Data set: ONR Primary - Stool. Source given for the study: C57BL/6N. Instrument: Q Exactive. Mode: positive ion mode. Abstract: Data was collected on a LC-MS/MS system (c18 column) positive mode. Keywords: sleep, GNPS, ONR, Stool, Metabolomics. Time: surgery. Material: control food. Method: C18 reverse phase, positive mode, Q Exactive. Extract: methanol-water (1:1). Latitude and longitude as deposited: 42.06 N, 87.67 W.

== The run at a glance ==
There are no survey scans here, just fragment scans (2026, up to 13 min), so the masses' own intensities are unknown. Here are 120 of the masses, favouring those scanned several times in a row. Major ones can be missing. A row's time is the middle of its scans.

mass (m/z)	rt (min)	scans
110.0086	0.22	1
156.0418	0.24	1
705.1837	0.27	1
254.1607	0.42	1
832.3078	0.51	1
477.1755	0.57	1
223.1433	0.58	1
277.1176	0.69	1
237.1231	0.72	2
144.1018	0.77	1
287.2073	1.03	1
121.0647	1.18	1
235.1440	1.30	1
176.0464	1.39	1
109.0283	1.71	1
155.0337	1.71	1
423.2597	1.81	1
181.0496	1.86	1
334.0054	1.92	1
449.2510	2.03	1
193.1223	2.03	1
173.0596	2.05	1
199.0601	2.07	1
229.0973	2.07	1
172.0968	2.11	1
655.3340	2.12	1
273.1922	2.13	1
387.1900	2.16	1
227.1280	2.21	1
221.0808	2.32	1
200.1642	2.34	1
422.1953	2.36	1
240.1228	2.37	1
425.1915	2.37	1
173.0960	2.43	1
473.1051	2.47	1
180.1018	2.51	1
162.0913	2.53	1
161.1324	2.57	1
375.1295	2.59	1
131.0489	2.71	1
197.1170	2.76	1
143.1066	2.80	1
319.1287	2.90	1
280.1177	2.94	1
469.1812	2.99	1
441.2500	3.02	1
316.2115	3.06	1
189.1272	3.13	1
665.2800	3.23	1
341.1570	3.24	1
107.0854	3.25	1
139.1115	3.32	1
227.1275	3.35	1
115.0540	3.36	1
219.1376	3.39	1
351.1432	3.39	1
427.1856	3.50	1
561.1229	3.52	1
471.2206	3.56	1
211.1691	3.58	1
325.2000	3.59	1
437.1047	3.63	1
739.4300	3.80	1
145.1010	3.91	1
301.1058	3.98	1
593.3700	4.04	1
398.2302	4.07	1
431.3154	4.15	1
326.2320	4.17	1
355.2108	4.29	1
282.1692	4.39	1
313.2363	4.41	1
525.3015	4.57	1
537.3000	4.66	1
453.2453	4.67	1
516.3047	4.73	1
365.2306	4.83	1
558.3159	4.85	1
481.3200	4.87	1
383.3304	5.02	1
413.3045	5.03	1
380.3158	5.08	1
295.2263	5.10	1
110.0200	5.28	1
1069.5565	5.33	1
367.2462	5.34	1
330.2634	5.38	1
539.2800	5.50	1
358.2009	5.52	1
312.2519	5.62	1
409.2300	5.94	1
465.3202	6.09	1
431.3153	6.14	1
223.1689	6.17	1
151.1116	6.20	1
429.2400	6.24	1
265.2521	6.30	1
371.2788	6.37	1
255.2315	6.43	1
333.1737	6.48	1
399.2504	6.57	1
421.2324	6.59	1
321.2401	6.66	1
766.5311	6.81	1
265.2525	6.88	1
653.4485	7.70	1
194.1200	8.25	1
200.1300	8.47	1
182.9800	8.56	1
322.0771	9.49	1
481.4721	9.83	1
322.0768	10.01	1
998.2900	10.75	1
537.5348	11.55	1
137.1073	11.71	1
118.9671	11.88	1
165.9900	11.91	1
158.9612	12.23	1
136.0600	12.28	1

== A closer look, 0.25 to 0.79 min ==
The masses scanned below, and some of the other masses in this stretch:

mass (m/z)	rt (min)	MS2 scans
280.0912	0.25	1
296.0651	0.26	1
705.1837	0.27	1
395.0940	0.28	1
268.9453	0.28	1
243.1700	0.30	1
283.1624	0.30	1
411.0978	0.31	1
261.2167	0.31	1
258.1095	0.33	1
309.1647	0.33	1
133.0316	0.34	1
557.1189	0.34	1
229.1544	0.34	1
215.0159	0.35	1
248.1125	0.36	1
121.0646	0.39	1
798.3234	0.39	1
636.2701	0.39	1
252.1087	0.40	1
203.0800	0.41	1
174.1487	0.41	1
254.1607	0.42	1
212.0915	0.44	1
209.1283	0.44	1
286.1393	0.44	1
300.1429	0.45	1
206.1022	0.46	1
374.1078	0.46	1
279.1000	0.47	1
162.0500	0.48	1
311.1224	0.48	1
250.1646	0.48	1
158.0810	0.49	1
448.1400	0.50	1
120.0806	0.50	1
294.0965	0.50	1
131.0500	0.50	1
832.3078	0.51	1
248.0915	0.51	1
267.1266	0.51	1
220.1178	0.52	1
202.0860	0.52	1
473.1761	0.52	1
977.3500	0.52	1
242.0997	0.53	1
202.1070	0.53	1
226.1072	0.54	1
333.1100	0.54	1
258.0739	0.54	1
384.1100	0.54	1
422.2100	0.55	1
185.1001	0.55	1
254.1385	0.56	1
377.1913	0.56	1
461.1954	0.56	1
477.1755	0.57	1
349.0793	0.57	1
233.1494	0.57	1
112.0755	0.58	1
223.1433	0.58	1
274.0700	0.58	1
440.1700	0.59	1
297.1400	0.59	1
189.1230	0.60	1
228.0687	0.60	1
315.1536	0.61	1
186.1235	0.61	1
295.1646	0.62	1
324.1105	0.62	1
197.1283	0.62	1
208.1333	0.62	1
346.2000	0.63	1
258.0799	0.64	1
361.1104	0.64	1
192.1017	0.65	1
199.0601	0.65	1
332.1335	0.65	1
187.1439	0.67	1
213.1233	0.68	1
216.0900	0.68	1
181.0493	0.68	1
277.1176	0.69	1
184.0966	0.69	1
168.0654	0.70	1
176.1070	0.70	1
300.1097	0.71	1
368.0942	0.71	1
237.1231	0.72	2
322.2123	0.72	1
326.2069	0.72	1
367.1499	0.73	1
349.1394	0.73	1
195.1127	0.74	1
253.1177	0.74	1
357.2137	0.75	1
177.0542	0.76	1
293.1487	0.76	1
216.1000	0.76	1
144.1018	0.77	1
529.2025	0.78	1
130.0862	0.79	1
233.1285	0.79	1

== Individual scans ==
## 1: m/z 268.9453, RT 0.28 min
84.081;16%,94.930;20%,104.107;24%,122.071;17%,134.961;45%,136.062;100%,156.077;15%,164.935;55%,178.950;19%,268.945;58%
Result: Likely inorganic or metal-containing ion. Estimated probability 0.80.

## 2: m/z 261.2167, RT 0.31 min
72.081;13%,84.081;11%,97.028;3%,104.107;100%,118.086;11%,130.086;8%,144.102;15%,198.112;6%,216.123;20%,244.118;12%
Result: By mass alone: 144.102 C7H14NO2+, 130.086 C6H12NO2+, 118.086 C5H12NO2+, 104.107 C5H14NO+, 84.081 C5H10N+, 72.081 C4H10N+. Possible markers: 104.107 (choline). Tentative formulas, best first: C13H29N2O3+ 0.18. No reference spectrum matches.

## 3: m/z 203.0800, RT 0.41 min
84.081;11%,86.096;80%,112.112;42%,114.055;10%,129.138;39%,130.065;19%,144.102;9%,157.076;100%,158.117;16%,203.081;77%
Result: Ion formula C11H11N2O2+; adduct and structure open.

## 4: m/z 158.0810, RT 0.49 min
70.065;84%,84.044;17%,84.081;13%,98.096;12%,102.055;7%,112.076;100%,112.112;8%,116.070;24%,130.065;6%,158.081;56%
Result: Likely N-acetylproline, CC(=O)N1CCCC1C(=O)O (C7H11NO3, [M+H]+). Estimated probability 0.79.
Peak assignments:
- 70.065: C4H8N+ pyrrolinium (proline/pyrrolidine immonium)
- 84.044: C4H6NO+ (loss of C3H6O2)
- 84.081: C5H10N+ (loss of C2H2O3)
- 102.055: C4H8NO2+ (loss of C3H4O)
- 112.076: C6H10NO+ (loss of CH2O2)
- 116.070: C5H10NO2+ (loss of C2H2O)
- 158.081: C7H12NO3+ precursor
Structure candidates for C7H11NO3 [M+H]+, most likely first:
- N-acetylproline, CC(=O)N1CCCC1C(=O)O, p=0.79
- not listed, p=0.21

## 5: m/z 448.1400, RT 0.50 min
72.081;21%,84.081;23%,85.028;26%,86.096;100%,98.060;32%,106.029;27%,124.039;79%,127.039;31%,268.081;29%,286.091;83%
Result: By mass alone: 127.039 C6H7O3+, 124.039 C6H6NO2+, 98.060 C5H8NO+, 86.096 C5H12N+, 85.028 C4H5O2+, 84.081 C5H10N+, 72.081 C4H10N+. Possible markers: 86.096 (leucine or isoleucine immonium), 84.081 (lysine or pipecolate immonium). No confident formula. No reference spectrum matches.

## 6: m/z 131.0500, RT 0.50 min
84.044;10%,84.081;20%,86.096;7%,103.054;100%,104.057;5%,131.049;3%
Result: Losses from the precursor: CO to 103.054. By mass alone: 103.054 C8H7+, 84.081 C5H10N+. Possible markers: 84.081 (lysine or pipecolate immonium). No confident formula. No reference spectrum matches.

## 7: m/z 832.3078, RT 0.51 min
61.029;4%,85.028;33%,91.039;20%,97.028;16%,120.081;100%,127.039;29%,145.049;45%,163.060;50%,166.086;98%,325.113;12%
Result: Ion formula probably C33H54NO23+. Estimated probability 0.59.
Peak assignments:
- 61.029: C2H5O2+
- 85.028: C4H5O2+
- 91.039: C3H7O3+
- 97.028: C5H5O2+
- 120.081: C8H10N+
- 127.039: C6H7O3+
- 145.049: C6H9O4+
- 163.060: C6H11O5+
- 166.086: C9H12NO2+
- 325.113: C12H21O10+

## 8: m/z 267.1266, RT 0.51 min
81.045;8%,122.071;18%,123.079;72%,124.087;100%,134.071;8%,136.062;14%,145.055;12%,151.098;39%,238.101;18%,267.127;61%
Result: Ion formula probably C12H19N4OS+. Estimated probability 0.83.
Peak assignments:
- 81.045: C4H5N2+
- 122.071: C6H8N3+
- 123.079: C6H9N3+•
- 124.087: C6H10N3+
- 134.071: C7H8N3+
- 151.098: C7H11N4+
- 238.101: C11H16N3OS+ (loss of CH3N)
- 267.127: C12H19N4OS+ precursor

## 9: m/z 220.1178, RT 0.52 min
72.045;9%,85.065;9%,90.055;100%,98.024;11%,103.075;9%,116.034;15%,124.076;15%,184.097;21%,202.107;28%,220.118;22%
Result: pantothenic acid, C9H17NO5, [M+H]+, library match (level 2). SMILES CC(C)(CO)C(O)C(=O)NCCC(=O)O.
Peak assignments:
- 72.045: C3H6NO+
- 85.065: C5H9O+
- 90.055: C3H8NO2+
- 98.024: C4H4NO2+
- 103.075: C5H11O2+ from *C(O)C(C)(C)CO
- 116.034: C4H6NO3+ from *C(=O)NCCC(=O)O
- 124.076: C7H10NO+
- 184.097: C9H14NO3+ (loss of 2 H2O)
- 202.107: C9H16NO4+ (loss of H2O)
- 220.118: C9H18NO5+ precursor

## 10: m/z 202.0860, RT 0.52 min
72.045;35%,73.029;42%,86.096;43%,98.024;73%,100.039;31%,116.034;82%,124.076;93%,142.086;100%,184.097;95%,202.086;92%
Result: Ion formula probably C12H12NO2+.

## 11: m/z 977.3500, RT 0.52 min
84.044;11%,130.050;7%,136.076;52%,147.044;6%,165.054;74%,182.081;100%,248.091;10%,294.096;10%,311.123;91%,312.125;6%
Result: By mass alone: 136.076 C8H10NO+, 130.050 C5H8NO3+, 84.044 C4H6NO+. Possible markers: 136.076 (tyrosine immonium). No confident formula. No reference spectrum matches.

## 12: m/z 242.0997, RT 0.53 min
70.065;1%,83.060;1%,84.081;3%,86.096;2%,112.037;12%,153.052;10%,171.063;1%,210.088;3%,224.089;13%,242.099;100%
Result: Comes out with scan 9, and the two masses fit one molecule, C9H17NO5, as [M+H]+ there and [M+Na]+ here. Likely pantothenic acid, CC(C)(CO)C(O)C(=O)NCCC(=O)O (C9H17NO5, [M+Na]+). Estimated probability 0.81.
Peak assignments:
- 70.065: C4H8N+
- 84.081: C5H10N+
- 86.096: C5H12N+
- 112.037: C3H7NNaO2+
- 153.052: C6H10NaO3+ (loss of C3H7NO2)
- 171.063: C6H12NaO4+ (loss of C3H5NO)
- 224.089: C9H15NNaO4+ (loss of H2O)
- 242.099: C9H17NNaO5+ precursor
Structure candidates for C9H17NO5 [M+Na]+, most likely first:
- pantothenic acid, CC(C)(CO)C(O)C(=O)NCCC(=O)O, p=0.81
- not listed, p=0.19

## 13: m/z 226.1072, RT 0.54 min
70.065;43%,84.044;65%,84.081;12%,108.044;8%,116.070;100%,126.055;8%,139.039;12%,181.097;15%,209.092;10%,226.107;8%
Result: Ion C11H16NO4+, likely [M+H]+ of C11H15NO4; structure open. Estimated probability 0.75.
Peak assignments:
- 70.065: C4H8N+
- 84.044: C4H6NO+
- 84.081: C5H10N+
- 108.044: C6H6NO+
- 116.070: C5H10NO2+
- 126.055: C6H8NO2+
- 139.039: C7H7O3+ (loss of C4H9NO)
- 226.107: C11H16NO4+ precursor

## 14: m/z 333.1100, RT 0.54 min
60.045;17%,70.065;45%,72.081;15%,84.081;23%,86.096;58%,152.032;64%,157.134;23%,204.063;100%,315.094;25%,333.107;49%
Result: By mass alone: 157.134 C8H17N2O+, 86.096 C5H12N+, 84.081 C5H10N+, 72.081 C4H10N+, 70.065 C4H8N+, 60.045 C2H6NO+. Possible markers: 86.096 (leucine or isoleucine immonium), 84.081 (lysine or pipecolate immonium), 70.065 (proline immonium). No confident formula. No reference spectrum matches.

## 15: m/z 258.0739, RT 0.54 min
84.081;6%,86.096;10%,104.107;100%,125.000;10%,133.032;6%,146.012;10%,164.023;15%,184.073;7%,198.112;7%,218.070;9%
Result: Comes out with scan 9, and the two masses fit one molecule, C9H17NO5, as [M+H]+ there and [M+K]+ here. Without that clue: Ion formula probably C12H13NNaO4+. Another ion of the same compound would help confirm this. Some main peaks are unassigned, so the spectrum may be mixed.

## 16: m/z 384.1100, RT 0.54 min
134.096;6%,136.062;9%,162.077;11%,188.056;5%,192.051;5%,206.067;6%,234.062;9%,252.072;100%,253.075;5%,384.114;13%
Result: By mass alone: 162.077 C7H8N5+, 136.062 C5H6N5+, 134.096 C9H12N+. No confident formula. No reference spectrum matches.

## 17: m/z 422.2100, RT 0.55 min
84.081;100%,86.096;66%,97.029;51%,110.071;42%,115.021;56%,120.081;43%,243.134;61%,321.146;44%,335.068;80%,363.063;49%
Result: By mass alone: 120.081 C8H10N+, 110.071 C5H8N3+, 97.029 C5H5O2+, 86.096 C5H12N+, 84.081 C5H10N+. Possible markers: 120.081 (phenylalanine immonium), 110.071 (histidine immonium), 86.096 (leucine or isoleucine immonium). No confident formula. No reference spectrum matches.

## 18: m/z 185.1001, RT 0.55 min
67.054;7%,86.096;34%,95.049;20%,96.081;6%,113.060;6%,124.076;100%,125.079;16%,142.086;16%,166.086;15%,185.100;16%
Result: Ion formula C9H14NO3+; adduct and structure open. The selected precursor is its M+1 isotope peak. Estimated probability 0.98.

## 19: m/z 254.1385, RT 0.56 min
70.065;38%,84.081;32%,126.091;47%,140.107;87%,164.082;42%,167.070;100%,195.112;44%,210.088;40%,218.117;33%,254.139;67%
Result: Ion formula probably C13H20NO4+. Estimated probability 0.69.
Peak assignments:
- 70.065: C4H8N+
- 84.081: C5H10N+
- 126.091: C7H12NO+
- 140.107: C8H14NO+
- 167.070: C9H11O3+ (loss of C4H9NO)
- 210.088: C11H14O4+•
- 218.117: C13H16NO2+ (loss of 2 H2O)
- 254.139: C13H20NO4+ precursor

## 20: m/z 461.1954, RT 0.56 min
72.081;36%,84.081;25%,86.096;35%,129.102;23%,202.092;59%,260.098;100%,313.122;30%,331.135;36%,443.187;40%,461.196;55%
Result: By mass alone: 129.102 C6H13N2O+, 86.096 C5H12N+, 84.081 C5H10N+, 72.081 C4H10N+. Possible markers: 86.096 (leucine or isoleucine immonium), 84.081 (lysine or pipecolate immonium). No confident formula. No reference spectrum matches.

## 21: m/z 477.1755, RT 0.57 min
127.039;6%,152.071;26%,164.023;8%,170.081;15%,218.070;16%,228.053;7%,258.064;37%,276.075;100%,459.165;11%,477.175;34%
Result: Losses from the precursor: H2O to 459.165. By mass alone: 170.081 C8H12NO3+, 152.071 C8H10NO2+, 127.039 C6H7O3+. No confident formula. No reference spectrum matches.

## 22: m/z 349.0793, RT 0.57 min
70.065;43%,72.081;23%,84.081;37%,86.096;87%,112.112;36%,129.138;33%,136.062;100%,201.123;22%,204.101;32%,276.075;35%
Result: Ion formula probably C14H18KN2O6+. Another ion of the same compound would help confirm this. Estimated probability 0.61.
Peak assignments:
- 70.065: C4H8N+
- 72.081: C4H10N+
- 84.081: C5H10N+
- 86.096: C5H12N+
- 112.112: C7H14N+
- 204.101: C12H14NO2+

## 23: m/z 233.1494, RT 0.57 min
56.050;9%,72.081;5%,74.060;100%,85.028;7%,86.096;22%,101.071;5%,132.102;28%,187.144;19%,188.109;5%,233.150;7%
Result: Ion C10H21N2O4+, likely [M+H]+ of C10H20N2O4; structure open. Estimated probability 0.98. Class: Carboxylic acids and derivatives.
Peak assignments:
- 56.050: C3H6N+
- 72.081: C4H10N+
- 74.060: C3H8NO+
- 85.028: C4H5O2+
- 86.096: C5H12N+
- 101.071: C4H9N2O+
- 132.102: C6H14NO2+
- 187.144: C9H19N2O2+ (loss of CH2O2)
- 233.150: C10H21N2O4+ precursor

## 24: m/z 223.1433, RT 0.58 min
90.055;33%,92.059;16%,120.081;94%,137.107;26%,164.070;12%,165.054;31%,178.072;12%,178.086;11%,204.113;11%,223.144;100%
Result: Ion formula probably C12H19N2O2+. Estimated probability 0.78.
Peak assignments:
- 90.055: C3H8NO2+
- 120.081: C8H10N+
- 137.107: C8H13N2+ (loss of C4H6O2)
- 164.070: C9H10NO2+ (loss of C3H9N)
- 178.086: C10H12NO2+ (loss of C2H7N)
- 223.144: C12H19N2O2+ precursor

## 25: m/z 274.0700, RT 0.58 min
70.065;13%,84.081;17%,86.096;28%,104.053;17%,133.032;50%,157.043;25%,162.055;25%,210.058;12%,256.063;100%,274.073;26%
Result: By mass alone: 86.096 C5H12N+, 84.081 C5H10N+, 70.065 C4H8N+. Possible markers: 86.096 (leucine or isoleucine immonium), 84.081 (lysine or pipecolate immonium). No confident formula. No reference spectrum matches.

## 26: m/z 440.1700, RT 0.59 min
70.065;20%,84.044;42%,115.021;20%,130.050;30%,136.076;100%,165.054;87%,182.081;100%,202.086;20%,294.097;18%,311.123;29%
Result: By mass alone: 136.076 C8H10NO+, 130.050 C5H8NO3+, 84.044 C4H6NO+, 70.065 C4H8N+. Possible markers: 136.076 (tyrosine immonium), 84.044 (glutamate or glutamine fragment), 70.065 (proline immonium). Tentative formulas, best first: C16H30N3O9S+ 0.10. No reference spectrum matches.

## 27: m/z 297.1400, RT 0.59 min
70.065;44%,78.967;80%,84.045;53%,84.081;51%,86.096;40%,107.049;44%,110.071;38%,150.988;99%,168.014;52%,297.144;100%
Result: By mass alone: 86.096 C5H12N+, 84.081 C5H10N+, 84.045 C4H6NO+, 70.065 C4H8N+. Possible markers: 86.096 (leucine or isoleucine immonium), 84.081 (lysine or pipecolate immonium), 84.045 (glutamate or glutamine fragment). No confident formula. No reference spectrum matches.

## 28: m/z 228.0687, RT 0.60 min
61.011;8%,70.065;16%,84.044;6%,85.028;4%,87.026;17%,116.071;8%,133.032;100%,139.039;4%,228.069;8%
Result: Ion formula probably C10H14NO3S+. Estimated probability 0.70.
Peak assignments:
- 61.011: C2H5S+
- 70.065: C4H8N+
- 84.044: C4H6NO+
- 87.026: C4H7S+
- 116.071: C5H10NO2+
- 133.032: C5H9O2S+ (loss of C5H5NO)
- 228.069: C10H14NO3S+ precursor
Structure candidates for C10H14NO3S [M]+, most likely first:
- CSCCC(C(=O)O)[n+]1cccc(O)c1 (in silico), p=0.17
- not listed, p=0.83

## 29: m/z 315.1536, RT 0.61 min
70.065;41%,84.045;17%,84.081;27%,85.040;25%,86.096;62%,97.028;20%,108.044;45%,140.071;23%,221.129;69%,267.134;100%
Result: Tentative formulas, best first: C14H23N2O6+ 0.77. If right, neutral C14H22N2O6, [M+H]+. Assuming C14H23N2O6+: assigned product ions: 267.134 C13H19N2O4+, 221.129 C12H17N2O2+, 140.071 C7H10NO2+, 108.044 C6H6NO+, 97.028 C5H5O2+, 86.096 C5H12N+, 85.040 C3H5N2O+, 84.081 C5H10N+, 84.045 C4H6NO+, 70.065 C4H8N+. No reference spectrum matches.

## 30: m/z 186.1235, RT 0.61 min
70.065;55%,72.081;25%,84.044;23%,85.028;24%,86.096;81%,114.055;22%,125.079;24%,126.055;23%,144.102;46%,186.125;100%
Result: Tentative formulas, best first: C8H16N3O2+ 0.90. If right, neutral C8H15N3O2, [M+H]+. Assuming C8H16N3O2+: assigned product ions: 144.102 C7H14NO2+, 126.055 C6H8NO2+, 114.055 C5H8NO2+, 86.096 C5H12N+, 85.028 C4H5O2+, 84.044 C4H6NO+, 72.081 C4H10N+, 70.065 C4H8N+. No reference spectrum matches.

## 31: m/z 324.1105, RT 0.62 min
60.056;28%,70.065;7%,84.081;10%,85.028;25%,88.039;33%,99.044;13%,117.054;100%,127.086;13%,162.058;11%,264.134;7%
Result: Losses from the precursor: C6H10O5 to 162.058. Tentative formulas, best first: C12H22NO7S+ 0.63. If right, neutral C12H21NO7S, [M+H]+. Assuming C12H22NO7S+: fragment formulas: 162.058 C6H12NO2S+, 117.054 C5H9O3+, 99.044 C5H7O2+, 88.039 C3H6NO2+, 85.028 C4H5O2+, 84.081 C5H10N+, 70.065 C4H8N+. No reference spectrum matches.

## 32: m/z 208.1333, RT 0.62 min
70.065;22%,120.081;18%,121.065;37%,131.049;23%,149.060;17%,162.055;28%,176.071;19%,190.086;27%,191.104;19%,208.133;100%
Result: Ion formula probably C12H18NO2+. Estimated probability 0.89.
Peak assignments:
- 70.065: C4H8N+
- 120.081: C8H10N+ (loss of C4H8O2)
- 121.065: C8H9O+ (loss of C4H9NO)
- 131.049: C9H7O+
- 149.060: C9H9O2+ (loss of C3H9N)
- 208.133: C12H18NO2+ precursor

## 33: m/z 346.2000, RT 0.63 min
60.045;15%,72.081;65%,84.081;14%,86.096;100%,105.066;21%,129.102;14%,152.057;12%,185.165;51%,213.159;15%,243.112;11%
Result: By mass alone: 129.102 C6H13N2O+, 105.066 C3H9N2O2+, 86.096 C5H12N+, 84.081 C5H10N+, 72.081 C4H10N+, 60.045 C2H6NO+. Possible markers: 86.096 (leucine or isoleucine immonium). No confident formula. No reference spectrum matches.

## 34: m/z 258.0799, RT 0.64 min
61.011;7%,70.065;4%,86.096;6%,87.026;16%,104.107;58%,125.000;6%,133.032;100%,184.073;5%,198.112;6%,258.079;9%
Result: By mass alone: 104.107 C5H14NO+, 86.096 C5H12N+. Possible markers: 104.107 (choline). Tentative formulas, best first: C11H16NO4S+ 0.26. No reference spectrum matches.

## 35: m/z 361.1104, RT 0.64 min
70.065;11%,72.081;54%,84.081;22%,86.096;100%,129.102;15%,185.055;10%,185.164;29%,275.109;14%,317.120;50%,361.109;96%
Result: Losses from the precursor: CO2 to 317.120, C3H2O3 to 275.109. By mass alone: 129.102 C6H13N2O+, 86.096 C5H12N+, 84.081 C5H10N+, 72.081 C4H10N+, 70.065 C4H8N+. Possible markers: 86.096 (leucine or isoleucine immonium), 84.081 (lysine or pipecolate immonium). No confident formula. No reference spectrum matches.

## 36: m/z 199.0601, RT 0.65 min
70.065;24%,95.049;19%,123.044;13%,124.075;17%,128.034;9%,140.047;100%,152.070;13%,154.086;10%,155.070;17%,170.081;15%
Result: Losses from the precursor: CO2 to 155.070. By mass alone: 155.070 C8H11O3+, 128.034 C5H6NO3+, 123.044 C7H7O2+, 95.049 C6H7O+. No confident formula. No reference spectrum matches.

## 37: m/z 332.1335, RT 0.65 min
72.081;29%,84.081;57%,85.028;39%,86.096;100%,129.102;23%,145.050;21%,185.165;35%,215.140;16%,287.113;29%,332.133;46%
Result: Ion formula probably C14H22NO8+. Estimated probability 0.68.
Peak assignments:
- 85.028: C4H5O2+
- 145.050: C6H9O4+
- 287.113: C13H19O7+ (loss of CH3NO)
- 332.133: C14H22NO8+ precursor

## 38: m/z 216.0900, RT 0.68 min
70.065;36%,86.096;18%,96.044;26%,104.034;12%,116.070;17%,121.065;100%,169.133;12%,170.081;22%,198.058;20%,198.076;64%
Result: By mass alone: 121.065 C8H9O+, 96.044 C5H6NO+, 86.096 C5H12N+, 70.065 C4H8N+. Possible markers: 86.096 (leucine or isoleucine immonium), 70.065 (proline immonium). No confident formula. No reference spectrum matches.

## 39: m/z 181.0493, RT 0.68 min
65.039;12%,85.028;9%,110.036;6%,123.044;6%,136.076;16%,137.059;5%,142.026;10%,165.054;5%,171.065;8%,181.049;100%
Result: Losses from the precursor: CO2 to 137.059. By mass alone: 123.044 C7H7O2+, 85.028 C4H5O2+, 65.039 C5H5+. No confident formula. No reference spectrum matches.

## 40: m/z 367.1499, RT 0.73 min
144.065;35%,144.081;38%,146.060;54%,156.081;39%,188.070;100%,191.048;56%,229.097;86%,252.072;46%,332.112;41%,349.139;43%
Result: [M+H]+ of C17H22N2O7; probably 1-beta-D-Glucopyranosyl-L-tryptophan, NC(Cc1cn(C2OC(CO)C(O)C(O)C2O)c2ccccc12)C(=O)O or a near isomer. Estimated probability 0.82.
Peak assignments:
- 144.065: C6H10NO3+
- 144.081: C10H10N+
- 146.060: C9H8NO+
- 156.081: C11H10N+
- 188.070: C11H10NO2+
- 229.097: C13H13N2O2+
- 332.112: C17H18NO6+ (loss of H2O + NH3)
- 349.139: C17H21N2O6+ (loss of H2O)

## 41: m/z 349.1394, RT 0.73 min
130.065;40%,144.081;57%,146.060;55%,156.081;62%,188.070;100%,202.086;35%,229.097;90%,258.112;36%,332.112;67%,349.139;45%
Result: Elutes with scan 40, and the two masses fit one molecule, C17H22N2O7, as [M+H]+ there and [M+H-H2O]+ here. So this ion is probably C17H21N2O6+.
Peak assignments:
- 130.065: C9H8N+
- 144.081: C10H10N+
- 146.060: C9H8NO+
- 156.081: C11H10N+
- 188.070: C11H10NO2+
- 202.086: C12H12NO2+
- 229.097: C13H13N2O2+
- 258.112: C15H16NO3+ (loss of C2H5NO3)
- 332.112: C17H18NO6+ (loss of NH3)
- 349.139: C17H21N2O6+ precursor

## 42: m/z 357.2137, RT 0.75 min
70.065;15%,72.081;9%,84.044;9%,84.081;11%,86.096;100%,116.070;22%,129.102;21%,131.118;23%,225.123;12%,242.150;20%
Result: Tentatively Ile-Gln-Pro, CCC(C)C(N)C(=O)NC(CCC(N)=O)C(=O)N1CCCC1C(=O)O or a related isomer (C16H28N4O5, [M+H]+). Estimated probability 0.51. Class: Carboxylic acids and derivatives.
Peak assignments:
- 70.065: C4H8N+
- 72.081: C4H10N+
- 84.044: C4H6NO+
- 84.081: C5H10N+
- 86.096: C5H12N+
- 116.070: C5H10NO2+
- 129.102: C6H13N2O+
- 131.118: C6H15N2O+
- 225.123: C11H17N2O3+
- 242.150: C11H20N3O3+

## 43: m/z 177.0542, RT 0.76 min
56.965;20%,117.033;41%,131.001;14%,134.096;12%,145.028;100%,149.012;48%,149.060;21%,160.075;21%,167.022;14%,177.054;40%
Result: Ion C10H9O3+, likely [M+H]+ of C10H8O3; structure open. Estimated probability 0.90.
Peak assignments:
- 117.033: C8H5O+ (loss of C2H4O2)
- 145.028: C9H5O2+ (loss of CH4O)
- 149.060: C9H9O2+ (loss of CO)
- 177.054: C10H9O3+ precursor

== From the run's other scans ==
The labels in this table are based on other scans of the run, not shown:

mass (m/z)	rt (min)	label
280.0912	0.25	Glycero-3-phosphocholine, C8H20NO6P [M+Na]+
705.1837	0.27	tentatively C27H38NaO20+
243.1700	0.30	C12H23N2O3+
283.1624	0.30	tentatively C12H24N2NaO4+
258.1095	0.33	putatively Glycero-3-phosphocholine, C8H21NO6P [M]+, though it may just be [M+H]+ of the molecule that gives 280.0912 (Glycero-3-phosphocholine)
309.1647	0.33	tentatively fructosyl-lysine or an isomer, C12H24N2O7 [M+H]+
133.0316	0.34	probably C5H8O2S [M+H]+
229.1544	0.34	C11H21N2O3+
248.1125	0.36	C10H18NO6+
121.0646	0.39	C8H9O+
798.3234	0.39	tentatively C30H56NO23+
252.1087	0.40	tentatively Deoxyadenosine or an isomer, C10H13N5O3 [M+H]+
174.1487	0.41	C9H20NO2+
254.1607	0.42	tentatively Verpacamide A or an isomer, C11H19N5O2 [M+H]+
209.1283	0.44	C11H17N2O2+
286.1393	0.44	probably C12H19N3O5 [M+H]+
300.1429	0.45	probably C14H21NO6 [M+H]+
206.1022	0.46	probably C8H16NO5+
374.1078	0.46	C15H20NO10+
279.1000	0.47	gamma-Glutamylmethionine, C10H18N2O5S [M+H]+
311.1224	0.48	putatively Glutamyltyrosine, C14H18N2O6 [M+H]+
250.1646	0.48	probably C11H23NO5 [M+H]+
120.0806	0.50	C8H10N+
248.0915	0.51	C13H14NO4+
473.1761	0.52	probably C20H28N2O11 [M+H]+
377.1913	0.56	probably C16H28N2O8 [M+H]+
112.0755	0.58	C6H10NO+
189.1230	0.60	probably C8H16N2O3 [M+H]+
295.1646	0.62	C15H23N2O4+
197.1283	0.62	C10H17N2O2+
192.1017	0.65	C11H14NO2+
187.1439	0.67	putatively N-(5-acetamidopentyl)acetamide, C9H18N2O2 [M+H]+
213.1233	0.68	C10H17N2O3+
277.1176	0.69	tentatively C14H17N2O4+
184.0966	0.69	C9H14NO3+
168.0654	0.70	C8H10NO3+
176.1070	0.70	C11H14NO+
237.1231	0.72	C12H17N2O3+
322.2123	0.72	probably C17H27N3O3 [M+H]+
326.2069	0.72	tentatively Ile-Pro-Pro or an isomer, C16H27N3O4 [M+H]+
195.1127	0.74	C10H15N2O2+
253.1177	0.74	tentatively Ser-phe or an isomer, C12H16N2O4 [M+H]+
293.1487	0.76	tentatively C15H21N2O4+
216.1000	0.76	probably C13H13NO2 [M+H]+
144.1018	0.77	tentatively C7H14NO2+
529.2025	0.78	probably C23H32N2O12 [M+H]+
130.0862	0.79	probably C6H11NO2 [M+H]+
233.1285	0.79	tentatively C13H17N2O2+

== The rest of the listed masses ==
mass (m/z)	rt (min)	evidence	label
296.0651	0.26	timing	probably [M+K]+ of the molecule that gives 280.0912 (Glycero-3-phosphocholine)
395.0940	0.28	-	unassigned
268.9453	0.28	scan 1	probably an inorganic or metal-containing ion
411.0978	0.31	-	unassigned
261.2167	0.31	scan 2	unassigned
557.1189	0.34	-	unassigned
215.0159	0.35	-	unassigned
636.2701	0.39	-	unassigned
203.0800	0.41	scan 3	probably C11H11N2O2+
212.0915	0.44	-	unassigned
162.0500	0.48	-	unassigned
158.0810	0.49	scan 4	likely N-acetylproline, C7H11NO3 [M+H]+
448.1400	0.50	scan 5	unassigned
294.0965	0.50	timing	probably [M+H-NH3]+ of the molecule that gives 311.1224 (putatively Glutamyltyrosine)
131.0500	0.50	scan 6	unassigned
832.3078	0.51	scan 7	tentatively C33H54NO23+
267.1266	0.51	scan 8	tentatively C12H19N4OS+
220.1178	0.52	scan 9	putatively pantothenic acid, C9H17NO5 [M+H]+
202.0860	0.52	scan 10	tentatively C12H12NO2+
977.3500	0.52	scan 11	unassigned
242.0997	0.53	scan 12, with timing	probably [M+Na]+ of the molecule that gives 220.1178 (putatively pantothenic acid)
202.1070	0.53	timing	probably [M+H-H2O]+ of the molecule that gives 220.1178 (putatively pantothenic acid)
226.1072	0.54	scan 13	probably C11H15NO4 [M+H]+
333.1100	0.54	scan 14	unassigned
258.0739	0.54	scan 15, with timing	tentatively C12H13NNaO4+ (the spectrum may be mixed), though it may just be [M+K]+ of the molecule that gives 220.1178 (putatively pantothenic acid)
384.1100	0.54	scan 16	unassigned
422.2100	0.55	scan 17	unassigned
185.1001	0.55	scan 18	perhaps an isotope peak of C9H14NO3+
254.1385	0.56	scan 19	tentatively C13H20NO4+
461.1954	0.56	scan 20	unassigned
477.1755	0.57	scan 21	unassigned
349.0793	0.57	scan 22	tentatively C14H18KN2O6+
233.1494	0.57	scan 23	probably C10H20N2O4 [M+H]+
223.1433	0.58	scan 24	tentatively C12H19N2O2+
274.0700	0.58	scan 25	unassigned
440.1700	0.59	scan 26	unassigned
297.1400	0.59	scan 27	unassigned
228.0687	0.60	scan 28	tentatively C10H14NO3S+
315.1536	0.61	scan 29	unassigned
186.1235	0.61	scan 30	unassigned
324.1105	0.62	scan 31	unassigned
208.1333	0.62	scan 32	tentatively C12H18NO2+
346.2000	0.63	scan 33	unassigned
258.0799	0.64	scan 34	unassigned
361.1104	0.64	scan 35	unassigned
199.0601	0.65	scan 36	unassigned
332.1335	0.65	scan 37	tentatively C14H22NO8+
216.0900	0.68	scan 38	unassigned
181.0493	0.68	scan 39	unassigned
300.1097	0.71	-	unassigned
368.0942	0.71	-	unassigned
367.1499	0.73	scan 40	likely 1-beta-D-Glucopyranosyl-L-tryptophan or an isomer, C17H22N2O7 [M+H]+
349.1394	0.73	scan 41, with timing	probably [M+H-H2O]+ of the molecule that gives 367.1499 (likely 1-beta-D-Glucopyranosyl-L-tryptophan or an isomer)
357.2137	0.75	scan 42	tentatively Ile-Gln-Pro or an isomer, C16H28N4O5 [M+H]+
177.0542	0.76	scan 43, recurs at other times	probably C10H8O3 [M+H]+ (perhaps background, or a peak's tail)

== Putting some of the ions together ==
- At 0.25 min, 2 masses probably come from one molecule, Glycero-3-phosphocholine (C8H20NO6P): 280.0912 [M+Na]+ and 296.0651 [M+K]+.
- At 0.48 min, 2 masses probably come from one molecule, putatively Glutamyltyrosine (C14H18N2O6): 311.1224 [M+H]+ and 294.0965 [M+H-NH3]+.
- At 0.52 min, 3 masses probably come from one molecule, putatively pantothenic acid (C9H17NO5): 220.1178 [M+H]+, 242.0997 [M+Na]+ and 202.1070 [M+H-H2O]+.
- At 0.73 min, 2 masses probably come from one molecule, likely 1-beta-D-Glucopyranosyl-L-tryptophan or an isomer (C17H22N2O7): 367.1499 [M+H]+ and 349.1394 [M+H-H2O]+.